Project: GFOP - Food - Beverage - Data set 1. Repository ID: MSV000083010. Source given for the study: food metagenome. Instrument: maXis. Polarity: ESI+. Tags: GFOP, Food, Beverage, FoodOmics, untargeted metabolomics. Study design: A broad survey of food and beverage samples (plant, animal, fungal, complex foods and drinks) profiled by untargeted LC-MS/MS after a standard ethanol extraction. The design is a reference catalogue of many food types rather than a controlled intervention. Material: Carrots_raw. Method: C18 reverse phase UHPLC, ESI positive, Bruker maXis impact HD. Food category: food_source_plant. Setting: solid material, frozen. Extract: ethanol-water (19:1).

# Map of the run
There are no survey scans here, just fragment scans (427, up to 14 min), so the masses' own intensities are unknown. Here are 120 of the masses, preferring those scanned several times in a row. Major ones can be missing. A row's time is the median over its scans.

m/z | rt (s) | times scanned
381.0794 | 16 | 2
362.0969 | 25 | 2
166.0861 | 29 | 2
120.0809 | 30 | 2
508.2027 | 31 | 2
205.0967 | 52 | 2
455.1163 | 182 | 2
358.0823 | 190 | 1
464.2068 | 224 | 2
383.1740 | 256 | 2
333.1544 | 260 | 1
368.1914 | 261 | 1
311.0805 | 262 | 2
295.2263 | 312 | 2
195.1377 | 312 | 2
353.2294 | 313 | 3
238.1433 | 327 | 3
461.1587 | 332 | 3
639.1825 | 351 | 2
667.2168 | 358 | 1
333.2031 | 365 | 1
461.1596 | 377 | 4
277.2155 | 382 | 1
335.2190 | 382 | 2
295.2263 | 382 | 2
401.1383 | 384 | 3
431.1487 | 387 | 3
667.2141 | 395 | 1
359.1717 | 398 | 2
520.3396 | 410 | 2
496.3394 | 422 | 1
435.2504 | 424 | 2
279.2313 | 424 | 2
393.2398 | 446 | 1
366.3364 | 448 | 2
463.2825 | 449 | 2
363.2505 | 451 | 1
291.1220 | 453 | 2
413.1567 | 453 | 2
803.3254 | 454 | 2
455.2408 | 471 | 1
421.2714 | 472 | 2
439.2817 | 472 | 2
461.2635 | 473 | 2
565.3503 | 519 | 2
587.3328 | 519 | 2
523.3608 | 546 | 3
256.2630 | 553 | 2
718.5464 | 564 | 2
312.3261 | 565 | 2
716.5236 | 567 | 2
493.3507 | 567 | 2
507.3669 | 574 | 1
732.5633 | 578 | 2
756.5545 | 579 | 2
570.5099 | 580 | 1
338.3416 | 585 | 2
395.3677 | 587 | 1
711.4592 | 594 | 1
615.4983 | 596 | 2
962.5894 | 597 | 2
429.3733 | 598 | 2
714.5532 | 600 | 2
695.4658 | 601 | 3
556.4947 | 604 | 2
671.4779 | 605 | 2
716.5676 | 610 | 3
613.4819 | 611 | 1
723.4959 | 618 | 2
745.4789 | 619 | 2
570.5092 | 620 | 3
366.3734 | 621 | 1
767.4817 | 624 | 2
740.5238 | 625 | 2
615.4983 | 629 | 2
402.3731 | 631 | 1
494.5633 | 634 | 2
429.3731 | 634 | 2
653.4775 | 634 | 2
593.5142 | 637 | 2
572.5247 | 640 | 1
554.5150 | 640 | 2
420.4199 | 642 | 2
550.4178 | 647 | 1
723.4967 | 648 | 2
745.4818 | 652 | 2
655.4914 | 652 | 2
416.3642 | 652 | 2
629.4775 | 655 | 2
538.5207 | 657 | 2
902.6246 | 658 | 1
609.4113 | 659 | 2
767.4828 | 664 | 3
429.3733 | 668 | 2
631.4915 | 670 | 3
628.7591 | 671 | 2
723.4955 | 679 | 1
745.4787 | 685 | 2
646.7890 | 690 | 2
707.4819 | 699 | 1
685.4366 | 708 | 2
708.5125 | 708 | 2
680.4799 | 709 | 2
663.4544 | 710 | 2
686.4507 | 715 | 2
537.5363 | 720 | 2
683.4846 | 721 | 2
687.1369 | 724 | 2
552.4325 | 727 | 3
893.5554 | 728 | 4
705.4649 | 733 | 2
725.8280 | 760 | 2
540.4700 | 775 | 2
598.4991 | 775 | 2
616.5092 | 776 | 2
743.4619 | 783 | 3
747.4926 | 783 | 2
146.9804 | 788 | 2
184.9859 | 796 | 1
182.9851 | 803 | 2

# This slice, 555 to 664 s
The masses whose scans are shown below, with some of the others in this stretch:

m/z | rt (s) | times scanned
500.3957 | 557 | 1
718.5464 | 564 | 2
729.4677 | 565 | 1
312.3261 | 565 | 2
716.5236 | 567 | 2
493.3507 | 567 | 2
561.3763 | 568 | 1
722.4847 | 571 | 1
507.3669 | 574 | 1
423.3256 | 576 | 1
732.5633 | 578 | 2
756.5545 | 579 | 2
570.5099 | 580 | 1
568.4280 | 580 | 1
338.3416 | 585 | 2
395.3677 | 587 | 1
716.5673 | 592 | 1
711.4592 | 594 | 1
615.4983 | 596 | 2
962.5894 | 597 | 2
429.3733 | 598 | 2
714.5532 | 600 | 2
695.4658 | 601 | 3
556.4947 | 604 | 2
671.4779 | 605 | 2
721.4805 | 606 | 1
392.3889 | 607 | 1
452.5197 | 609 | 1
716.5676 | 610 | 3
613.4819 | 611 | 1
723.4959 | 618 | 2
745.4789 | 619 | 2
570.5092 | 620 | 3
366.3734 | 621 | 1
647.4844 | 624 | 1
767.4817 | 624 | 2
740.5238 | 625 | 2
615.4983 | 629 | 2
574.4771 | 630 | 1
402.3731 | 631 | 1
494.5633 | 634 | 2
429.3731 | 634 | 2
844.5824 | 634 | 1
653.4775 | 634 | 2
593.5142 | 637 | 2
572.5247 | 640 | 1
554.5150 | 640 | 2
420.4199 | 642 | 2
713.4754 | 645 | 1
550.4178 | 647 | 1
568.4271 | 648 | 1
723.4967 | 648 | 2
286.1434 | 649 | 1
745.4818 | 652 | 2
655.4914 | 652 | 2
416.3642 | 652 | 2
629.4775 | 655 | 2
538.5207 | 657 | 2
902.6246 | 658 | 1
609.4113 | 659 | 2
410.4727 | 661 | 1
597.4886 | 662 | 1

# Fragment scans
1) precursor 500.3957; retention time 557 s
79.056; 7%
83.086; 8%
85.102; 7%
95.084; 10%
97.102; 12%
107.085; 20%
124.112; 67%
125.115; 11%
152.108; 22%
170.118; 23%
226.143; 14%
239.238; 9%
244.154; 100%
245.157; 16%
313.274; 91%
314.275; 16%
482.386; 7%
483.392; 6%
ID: Low-mass fragments fit 170.118 C9H16NO2+, 152.108 C9H14NO+, 124.112 C8H14N+, 97.102 C7H13+, 85.102 C6H13+, 83.086 C6H11+.

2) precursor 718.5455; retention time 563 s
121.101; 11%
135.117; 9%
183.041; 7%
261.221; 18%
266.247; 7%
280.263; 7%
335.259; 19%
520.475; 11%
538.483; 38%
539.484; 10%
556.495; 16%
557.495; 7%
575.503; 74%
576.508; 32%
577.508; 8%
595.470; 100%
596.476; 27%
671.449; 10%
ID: Tentative composition C39H76NO10+. (p = 0.89).
Peak formulas, by exact mass: 575.503 = C37H67O4+ | 557.495 = C37H65O3+ | 556.495 = C33H66NO5+ | 538.483 = C33H64NO4+ | 520.475 = C33H62NO3+ | 335.259 = C21H35O3+ | 280.263 = C18H34NO+ | 266.247 = C17H32NO+ | 261.221 = C18H29O+ | 135.117 = C10H15+ | 121.101 = C9H13+

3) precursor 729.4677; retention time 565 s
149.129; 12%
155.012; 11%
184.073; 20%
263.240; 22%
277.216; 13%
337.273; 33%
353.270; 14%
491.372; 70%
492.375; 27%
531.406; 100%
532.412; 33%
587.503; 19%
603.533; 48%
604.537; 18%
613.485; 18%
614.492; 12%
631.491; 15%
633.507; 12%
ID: Low-mass fragments fit 149.129 C6H17N2O2+.

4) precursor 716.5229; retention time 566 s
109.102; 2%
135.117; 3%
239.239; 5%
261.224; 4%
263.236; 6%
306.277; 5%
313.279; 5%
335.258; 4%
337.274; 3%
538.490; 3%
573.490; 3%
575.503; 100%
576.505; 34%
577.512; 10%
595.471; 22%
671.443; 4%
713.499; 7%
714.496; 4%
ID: [M+H]+ of PE 34:2, C39H74NO8P (rule-based lipid annotation).
Peak formulas, by exact mass: 595.471 = C32H68O7P+ | 575.503 = C37H67O4+

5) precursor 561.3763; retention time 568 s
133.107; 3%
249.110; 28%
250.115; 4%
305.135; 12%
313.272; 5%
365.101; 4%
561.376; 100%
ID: Tentative composition C31H54NaO7+.

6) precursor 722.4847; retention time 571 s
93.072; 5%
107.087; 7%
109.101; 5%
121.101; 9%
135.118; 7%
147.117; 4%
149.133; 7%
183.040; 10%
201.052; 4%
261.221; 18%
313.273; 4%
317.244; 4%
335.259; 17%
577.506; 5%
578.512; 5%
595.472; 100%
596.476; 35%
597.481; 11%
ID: Low-mass fragments fit 149.133 C11H17+, 135.118 C10H15+, 121.101 C9H13+.

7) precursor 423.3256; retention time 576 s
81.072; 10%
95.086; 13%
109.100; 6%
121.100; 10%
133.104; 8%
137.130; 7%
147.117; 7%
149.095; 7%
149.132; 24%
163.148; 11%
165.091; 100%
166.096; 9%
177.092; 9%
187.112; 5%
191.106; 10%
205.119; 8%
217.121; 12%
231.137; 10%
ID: Tentative composition C29H43O2+. This scan alone may not settle the call. (p = 0.88).
Ranked candidates: Vatiquinone, CC(C)=CCCC(C)=CCCC(C)=CCCC(C)(O)CCC1=C(C)C(=O)C(C)=C(C)C1=O as [M+H-H2O]+ (0.20) | CC(C)=CCCC(C)=CC=CC(C)=CCCC1(C)CCc2c(C)c(O)c(C)c(C)c2O1 as [M+H]+ (0.14) | none of these (0.66)
Peak formulas, by exact mass: 191.106 = C12H15O2+ | 187.112 = C13H15O+ | 177.092 = C11H13O2+ | 165.091 = C10H13O2+ | 163.148 = C12H19+ | 149.132 = C11H17+ | 147.117 = C11H15+ | 95.086 = C7H11+

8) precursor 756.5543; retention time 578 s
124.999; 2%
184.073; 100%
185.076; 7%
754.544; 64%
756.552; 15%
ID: Likely formula C42H78NO8P ([M+H]+, ion C42H79NO8P+). (p = 0.95). Likely class: Glycerophospholipids.
Peak formulas, by exact mass: 184.073 = C5H15NO4P+

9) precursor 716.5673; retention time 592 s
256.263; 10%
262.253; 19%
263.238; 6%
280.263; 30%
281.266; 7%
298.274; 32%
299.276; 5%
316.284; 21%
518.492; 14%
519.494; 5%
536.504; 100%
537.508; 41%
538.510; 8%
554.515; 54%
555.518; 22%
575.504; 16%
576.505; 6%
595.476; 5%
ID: Likely formula C40H77NO9 ([M+H]+, ion C40H78NO9+). (p = 0.99). Likely class: Fatty Acyls.
Peak formulas, by exact mass: 575.504 = C37H67O4+ | 554.515 = C34H68NO4+ | 536.504 = C34H66NO3+ | 518.492 = C34H64NO2+ | 316.284 = C18H38NO3+ | 298.274 = C18H36NO2+ | 280.263 = C18H34NO+ | 263.238 = C18H31O+ | 262.253 = C18H32N+ | 256.263 = C16H34NO+

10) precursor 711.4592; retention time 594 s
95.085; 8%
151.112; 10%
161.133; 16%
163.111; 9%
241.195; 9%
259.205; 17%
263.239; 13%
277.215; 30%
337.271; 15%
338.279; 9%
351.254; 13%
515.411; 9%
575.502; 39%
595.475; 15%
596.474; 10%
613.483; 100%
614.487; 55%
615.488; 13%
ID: Losses from the precursor: H3PO4 to 613.483. Low-mass fragments fit 161.133 C12H17+, 151.112 C10H15O+.

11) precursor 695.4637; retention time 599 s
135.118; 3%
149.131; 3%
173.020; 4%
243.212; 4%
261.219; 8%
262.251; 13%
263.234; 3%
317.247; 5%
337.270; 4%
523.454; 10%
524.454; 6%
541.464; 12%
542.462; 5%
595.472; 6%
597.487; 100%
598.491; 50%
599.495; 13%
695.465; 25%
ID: Likely formula C39H67O8P ([M+H]+, ion C39H68O8P+). (p = 0.92). Likely class: Glycerophospholipids.
Peak formulas, by exact mass: 695.465 = C39H68O8P+ (precursor) | 597.487 = C39H65O4+ loss of H3PO4 | 595.472 = C39H63O4+ | 541.464 = C36H61O3+ | 523.454 = C36H59O2+

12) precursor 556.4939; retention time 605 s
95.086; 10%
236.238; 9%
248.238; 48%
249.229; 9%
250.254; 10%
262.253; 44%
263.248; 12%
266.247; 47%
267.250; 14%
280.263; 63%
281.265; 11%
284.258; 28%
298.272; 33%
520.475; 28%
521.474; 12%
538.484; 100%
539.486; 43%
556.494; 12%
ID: Likely formula C33H65NO5 ([M+H]+, ion C33H66NO5+). (p = 0.84). Likely class: Sphingolipids.
Peak formulas, by exact mass: 556.494 = C33H66NO5+ (precursor) | 538.484 = C33H64NO4+ loss of H2O | 520.475 = C33H62NO3+ loss of 2 H2O | 284.258 = C17H34NO2+ | 280.263 = C18H34NO+ | 262.253 = C18H32N+ | 250.254 = C17H32N+ | 248.238 = C17H30N+ | 236.238 = C16H30N+ | 95.086 = C7H11+

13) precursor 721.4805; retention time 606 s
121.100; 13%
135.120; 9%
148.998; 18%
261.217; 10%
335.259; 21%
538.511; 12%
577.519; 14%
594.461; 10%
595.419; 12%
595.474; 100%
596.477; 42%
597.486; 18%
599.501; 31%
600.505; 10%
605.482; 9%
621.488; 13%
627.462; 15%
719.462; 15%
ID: Likely formula C41H69O8P ([M+H]+, ion C41H70O8P+).

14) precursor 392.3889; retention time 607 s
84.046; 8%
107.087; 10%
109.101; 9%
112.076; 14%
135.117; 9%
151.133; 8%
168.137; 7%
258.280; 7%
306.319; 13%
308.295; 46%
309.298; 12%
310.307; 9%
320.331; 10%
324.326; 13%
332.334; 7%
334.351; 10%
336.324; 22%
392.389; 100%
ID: Low-mass fragments fit 135.117 C10H15+, 112.076 C6H10NO+, 109.101 C8H13+.

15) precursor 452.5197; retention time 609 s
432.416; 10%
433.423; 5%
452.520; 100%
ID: Tentative composition C31H66N+. This scan alone may not settle the call.

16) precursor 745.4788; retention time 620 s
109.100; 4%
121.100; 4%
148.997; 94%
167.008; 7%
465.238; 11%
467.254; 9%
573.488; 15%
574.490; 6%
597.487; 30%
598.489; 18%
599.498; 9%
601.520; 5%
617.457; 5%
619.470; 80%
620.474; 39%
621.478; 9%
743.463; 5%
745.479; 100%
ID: Likely formula C41H71O8P ([M+Na]+, ion C41H71NaO8P+). (p = 0.95). Likely class: Glycerophospholipids.
Peak formulas, by exact mass: 745.479 = C41H71NaO8P+ (precursor) | 467.254 = C23H41NaO6P+ | 465.238 = C23H39NaO6P+ | 167.008 = C2H9NaO5P+ | 148.997 = C2H7NaO4P+

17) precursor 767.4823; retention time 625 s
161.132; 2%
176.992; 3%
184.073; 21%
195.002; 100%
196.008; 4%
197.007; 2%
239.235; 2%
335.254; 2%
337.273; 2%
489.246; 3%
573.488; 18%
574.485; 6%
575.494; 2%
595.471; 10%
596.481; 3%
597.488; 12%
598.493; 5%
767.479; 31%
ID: Likely formula C40H73O10P ([M+Na]+, ion C40H73NaO10P+). (p = 0.95). Likely class: Glycerophospholipids.
Peak formulas, by exact mass: 767.479 = C40H73NaO10P+ (precursor) | 195.002 = C3H9NaO6P+

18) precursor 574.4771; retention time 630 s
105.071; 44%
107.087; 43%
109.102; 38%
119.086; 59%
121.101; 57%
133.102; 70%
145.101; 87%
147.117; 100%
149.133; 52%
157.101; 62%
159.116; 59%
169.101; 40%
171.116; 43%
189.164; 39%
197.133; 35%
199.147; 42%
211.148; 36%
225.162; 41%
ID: Low-mass fragments fit 169.101 C13H13+, 157.101 C12H13+, 149.133 C11H17+, 147.117 C11H15+, 145.101 C11H13+, 133.102 C10H13+, 121.101 C9H13+, 119.086 C9H11+, 109.102 C8H13+, 105.071 C8H9+.

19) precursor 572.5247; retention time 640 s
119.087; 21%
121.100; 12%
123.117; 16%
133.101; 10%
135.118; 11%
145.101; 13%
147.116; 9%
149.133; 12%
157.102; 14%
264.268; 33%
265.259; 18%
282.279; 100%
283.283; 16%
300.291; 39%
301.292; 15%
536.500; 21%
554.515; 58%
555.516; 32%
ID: Likely formula C34H69NO5 ([M+H]+, ion C34H70NO5+). (p = 0.93).
Peak formulas, by exact mass: 554.515 = C34H68NO4+ loss of H2O | 300.291 = C18H38NO2+ | 282.279 = C18H36NO+ | 264.268 = C18H34N+ | 157.102 = C12H13+ | 149.133 = C11H17+ | 147.116 = C11H15+ | 145.101 = C11H13+ | 135.118 = C10H15+ | 133.101 = C10H13+ | 123.117 = C9H15+

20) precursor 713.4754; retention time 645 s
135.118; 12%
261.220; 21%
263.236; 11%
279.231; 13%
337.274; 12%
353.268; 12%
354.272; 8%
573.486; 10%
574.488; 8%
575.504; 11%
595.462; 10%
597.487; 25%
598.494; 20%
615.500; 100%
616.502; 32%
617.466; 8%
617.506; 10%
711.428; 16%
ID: Tentative composition C37H71NaO9P+. This ion alone may not settle the call. (p = 0.51).
Peak formulas, by exact mass: 615.500 = C37H68NaO5+ loss of H3PO4 | 575.504 = C35H68NaO4+ | 573.486 = C35H66NaO4+ | 353.268 = C19H38NaO4+ | 337.274 = C21H37O3+ | 279.231 = C16H32NaO2+ | 263.236 = C16H32NaO+ | 261.220 = C16H30NaO+ | 135.118 = C10H15+

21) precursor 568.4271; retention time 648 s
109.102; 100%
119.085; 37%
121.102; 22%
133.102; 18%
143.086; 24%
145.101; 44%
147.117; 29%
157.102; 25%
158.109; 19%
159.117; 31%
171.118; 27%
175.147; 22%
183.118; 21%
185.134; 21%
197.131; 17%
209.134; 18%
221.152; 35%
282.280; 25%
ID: Low-mass fragments fit 159.117 C12H15+, 157.102 C12H13+, 147.117 C11H15+, 145.101 C11H13+, 143.086 C11H11+, 121.102 C9H13+, 119.085 C9H11+, 109.102 C8H13+.

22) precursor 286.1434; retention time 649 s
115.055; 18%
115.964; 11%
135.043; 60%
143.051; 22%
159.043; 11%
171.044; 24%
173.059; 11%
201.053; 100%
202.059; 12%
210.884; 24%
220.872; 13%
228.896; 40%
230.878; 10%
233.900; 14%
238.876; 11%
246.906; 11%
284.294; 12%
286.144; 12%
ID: Composition C17H20NO3+; not identified further. This scan alone may not settle the call.

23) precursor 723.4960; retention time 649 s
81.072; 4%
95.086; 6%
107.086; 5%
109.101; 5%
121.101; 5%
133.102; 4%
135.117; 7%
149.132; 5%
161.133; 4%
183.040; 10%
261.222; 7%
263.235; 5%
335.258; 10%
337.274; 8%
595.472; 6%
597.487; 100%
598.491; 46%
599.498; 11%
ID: Likely formula C41H71O8P ([M+H]+, ion C41H72O8P+).

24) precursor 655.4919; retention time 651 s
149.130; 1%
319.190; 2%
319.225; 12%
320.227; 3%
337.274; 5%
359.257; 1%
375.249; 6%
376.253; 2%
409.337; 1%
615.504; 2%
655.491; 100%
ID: Likely formula C39H68O6 ([M+Na]+, ion C39H68NaO6+). (p = 0.76).
Peak formulas, by exact mass: 655.491 = C39H68NaO6+ (precursor) | 359.257 = C21H36NaO3+ | 319.225 = C18H32NaO3+

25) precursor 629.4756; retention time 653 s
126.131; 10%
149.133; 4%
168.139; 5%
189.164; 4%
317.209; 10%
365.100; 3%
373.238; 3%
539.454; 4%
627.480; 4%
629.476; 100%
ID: Composition C37H66NaO6+; not identified further. This scan alone may not settle the call.

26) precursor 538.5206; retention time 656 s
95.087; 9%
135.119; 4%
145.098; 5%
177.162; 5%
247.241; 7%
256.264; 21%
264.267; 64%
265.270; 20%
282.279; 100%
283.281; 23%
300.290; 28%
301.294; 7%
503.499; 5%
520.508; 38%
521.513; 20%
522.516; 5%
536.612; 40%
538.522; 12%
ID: A weak lead: Cer 34:1;O2, C34H67NO3, [M+H]+.

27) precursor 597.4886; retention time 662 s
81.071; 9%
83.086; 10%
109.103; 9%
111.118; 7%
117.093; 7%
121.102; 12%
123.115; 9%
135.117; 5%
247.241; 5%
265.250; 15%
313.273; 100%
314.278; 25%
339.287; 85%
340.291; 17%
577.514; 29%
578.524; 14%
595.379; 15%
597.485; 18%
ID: Low-mass fragments fit 135.117 C10H15+, 121.102 C9H13+, 111.118 C8H15+, 83.086 C6H11+, 81.071 C6H9+.

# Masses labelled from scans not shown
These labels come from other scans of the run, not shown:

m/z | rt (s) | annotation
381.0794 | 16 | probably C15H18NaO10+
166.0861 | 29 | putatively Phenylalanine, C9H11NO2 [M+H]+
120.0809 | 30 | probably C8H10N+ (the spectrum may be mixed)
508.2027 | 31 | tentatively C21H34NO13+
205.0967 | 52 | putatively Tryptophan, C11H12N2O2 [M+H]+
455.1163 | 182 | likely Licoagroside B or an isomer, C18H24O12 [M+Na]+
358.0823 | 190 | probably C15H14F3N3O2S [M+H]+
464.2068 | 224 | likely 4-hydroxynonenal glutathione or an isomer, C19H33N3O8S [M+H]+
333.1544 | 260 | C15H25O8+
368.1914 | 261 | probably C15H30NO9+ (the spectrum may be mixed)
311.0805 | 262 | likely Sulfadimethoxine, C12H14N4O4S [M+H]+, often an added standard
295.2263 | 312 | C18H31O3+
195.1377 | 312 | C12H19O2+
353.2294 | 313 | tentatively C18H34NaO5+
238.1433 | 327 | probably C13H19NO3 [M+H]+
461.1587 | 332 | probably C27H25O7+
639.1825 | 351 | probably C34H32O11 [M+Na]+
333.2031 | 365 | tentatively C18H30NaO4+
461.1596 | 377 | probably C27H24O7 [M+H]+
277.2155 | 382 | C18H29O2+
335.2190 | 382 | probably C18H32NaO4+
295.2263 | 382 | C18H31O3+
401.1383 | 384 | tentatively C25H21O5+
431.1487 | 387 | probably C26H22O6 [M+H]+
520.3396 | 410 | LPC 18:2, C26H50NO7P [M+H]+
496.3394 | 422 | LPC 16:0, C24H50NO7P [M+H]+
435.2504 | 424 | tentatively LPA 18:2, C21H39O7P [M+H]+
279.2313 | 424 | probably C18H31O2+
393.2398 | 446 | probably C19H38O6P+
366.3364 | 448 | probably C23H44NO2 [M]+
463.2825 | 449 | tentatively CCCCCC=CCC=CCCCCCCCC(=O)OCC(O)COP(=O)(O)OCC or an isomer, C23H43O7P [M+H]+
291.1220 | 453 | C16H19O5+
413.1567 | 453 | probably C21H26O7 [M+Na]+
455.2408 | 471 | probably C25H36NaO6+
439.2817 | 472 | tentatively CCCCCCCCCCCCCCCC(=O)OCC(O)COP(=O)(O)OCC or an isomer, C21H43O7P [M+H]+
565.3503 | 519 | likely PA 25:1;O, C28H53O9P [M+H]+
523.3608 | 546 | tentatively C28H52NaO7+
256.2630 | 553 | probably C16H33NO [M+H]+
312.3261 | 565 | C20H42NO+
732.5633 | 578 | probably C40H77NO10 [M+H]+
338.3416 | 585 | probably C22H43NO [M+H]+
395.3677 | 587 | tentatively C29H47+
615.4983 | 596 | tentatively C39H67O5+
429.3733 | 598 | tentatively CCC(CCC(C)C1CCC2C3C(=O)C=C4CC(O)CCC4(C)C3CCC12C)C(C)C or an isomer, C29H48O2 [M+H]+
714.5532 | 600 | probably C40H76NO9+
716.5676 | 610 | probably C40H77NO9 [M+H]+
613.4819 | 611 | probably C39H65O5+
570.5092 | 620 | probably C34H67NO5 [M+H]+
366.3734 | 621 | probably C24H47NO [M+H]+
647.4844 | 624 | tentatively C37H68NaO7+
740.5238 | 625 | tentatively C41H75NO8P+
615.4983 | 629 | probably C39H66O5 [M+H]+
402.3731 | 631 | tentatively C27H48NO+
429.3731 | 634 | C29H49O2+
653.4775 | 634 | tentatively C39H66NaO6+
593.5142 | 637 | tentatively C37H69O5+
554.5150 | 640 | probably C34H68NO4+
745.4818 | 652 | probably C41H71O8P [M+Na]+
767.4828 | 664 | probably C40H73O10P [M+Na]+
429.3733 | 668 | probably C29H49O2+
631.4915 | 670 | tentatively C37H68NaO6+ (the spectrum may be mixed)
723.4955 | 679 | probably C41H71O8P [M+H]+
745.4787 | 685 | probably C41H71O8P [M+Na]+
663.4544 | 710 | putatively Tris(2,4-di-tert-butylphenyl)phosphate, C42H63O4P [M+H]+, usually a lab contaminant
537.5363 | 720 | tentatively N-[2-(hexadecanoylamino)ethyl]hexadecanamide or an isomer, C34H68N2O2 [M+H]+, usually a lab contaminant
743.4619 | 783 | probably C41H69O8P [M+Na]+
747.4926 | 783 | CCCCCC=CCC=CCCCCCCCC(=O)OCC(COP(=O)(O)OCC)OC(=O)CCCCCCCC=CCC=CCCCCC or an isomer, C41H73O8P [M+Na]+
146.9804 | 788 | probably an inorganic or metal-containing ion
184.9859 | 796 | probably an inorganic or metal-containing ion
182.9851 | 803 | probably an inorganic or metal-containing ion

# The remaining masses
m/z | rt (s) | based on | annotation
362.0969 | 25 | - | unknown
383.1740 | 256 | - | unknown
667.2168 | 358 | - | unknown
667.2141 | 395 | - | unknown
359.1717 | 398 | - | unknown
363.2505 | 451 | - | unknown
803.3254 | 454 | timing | probably [2M+Na]+ of the molecule that gives 413.1567 (C21H26O7)
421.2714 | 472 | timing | probably [M+H-H2O]+ of the molecule that gives 439.2817 (tentatively CCCCCCCCCCCCCCCC(=O)OCC(O)COP(=O)(O)OCC or an isomer)
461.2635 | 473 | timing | probably [M+Na]+ of the molecule that gives 439.2817 (tentatively CCCCCCCCCCCCCCCC(=O)OCC(O)COP(=O)(O)OCC or an isomer)
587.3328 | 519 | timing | probably [M+Na]+ of the molecule that gives 565.3503 (likely PA 25:1;O)
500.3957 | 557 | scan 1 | unknown
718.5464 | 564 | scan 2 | tentatively C39H76NO10+
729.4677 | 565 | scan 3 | unknown
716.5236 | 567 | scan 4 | PE 34:2, C39H74NO8P [M+H]+
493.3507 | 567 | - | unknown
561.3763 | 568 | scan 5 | tentatively C31H54NaO7+
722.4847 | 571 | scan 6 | unknown
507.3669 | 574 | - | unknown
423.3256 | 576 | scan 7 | tentatively C29H43O2+
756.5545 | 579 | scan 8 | probably C42H78NO8P [M+H]+
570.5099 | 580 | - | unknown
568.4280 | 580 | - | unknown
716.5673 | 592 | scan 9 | probably C40H77NO9 [M+H]+
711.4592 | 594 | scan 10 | unknown
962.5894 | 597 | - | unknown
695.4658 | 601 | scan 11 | probably C39H67O8P [M+H]+
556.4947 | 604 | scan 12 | probably C33H65NO5 [M+H]+
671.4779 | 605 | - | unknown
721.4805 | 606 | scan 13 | probably C41H69O8P [M+H]+
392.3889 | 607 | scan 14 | unknown
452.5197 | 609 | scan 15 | tentatively C31H66N+
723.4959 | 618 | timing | probably [M+H]+ of the molecule that gives 745.4789 (C41H71O8P)
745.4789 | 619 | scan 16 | probably C41H71O8P [M+Na]+
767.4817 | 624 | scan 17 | probably C40H73O10P [M+Na]+
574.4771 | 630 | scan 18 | unknown
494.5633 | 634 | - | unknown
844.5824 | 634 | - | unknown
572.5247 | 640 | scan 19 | probably C34H69NO5 [M+H]+
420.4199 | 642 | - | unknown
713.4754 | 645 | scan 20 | tentatively C37H71NaO9P+
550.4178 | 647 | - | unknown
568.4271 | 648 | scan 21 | unknown
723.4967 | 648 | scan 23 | probably C41H71O8P [M+H]+
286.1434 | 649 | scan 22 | probably C17H20NO3+
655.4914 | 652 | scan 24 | probably C39H68O6 [M+Na]+
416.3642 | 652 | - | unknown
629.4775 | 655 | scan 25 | probably C37H66NaO6+
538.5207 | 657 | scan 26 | tentatively Cer 34:1;O2, C34H67NO3 [M+H]+
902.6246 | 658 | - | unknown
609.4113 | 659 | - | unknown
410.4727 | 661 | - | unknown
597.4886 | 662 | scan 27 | unknown
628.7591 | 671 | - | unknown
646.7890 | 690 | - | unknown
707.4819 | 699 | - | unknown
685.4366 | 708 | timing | probably [M+Na]+ of the molecule that gives 663.4544 (putatively Tris(2,4-di-tert-butylphenyl)phosphate), usually a lab contaminant
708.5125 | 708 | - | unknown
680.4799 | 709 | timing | probably [M+NH4]+ of the molecule that gives 663.4544 (putatively Tris(2,4-di-tert-butylphenyl)phosphate), usually a lab contaminant
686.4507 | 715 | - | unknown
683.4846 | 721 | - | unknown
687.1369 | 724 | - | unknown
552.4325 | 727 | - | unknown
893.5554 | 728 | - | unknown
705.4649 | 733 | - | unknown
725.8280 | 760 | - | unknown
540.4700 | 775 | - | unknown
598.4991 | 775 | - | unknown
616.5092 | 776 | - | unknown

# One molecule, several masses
- At 453 s, 2 masses probably come from one molecule, C21H26O7: 413.1567 [M+Na]+ and 803.3254 [2M+Na]+.
- At 472 s, 3 masses probably come from one molecule, tentatively CCCCCCCCCCCCCCCC(=O)OCC(O)COP(=O)(O)OCC or an isomer (C21H43O7P): 439.2817 [M+H]+, 461.2635 [M+Na]+ and 421.2714 [M+H-H2O]+.
- At 519 s, 2 masses probably come from one molecule, likely PA 25:1;O (C28H53O9P): 565.3503 [M+H]+ and 587.3328 [M+Na]+.
- At 619 s, 2 masses probably come from one molecule, C41H71O8P: 745.4789 [M+Na]+ and 723.4959 [M+H]+.
- At 710 s, 3 masses probably come from one molecule, putatively Tris(2,4-di-tert-butylphenyl)phosphate (C42H63O4P), usually a lab contaminant: 663.4544 [M+H]+, 685.4366 [M+Na]+ and 680.4799 [M+NH4]+.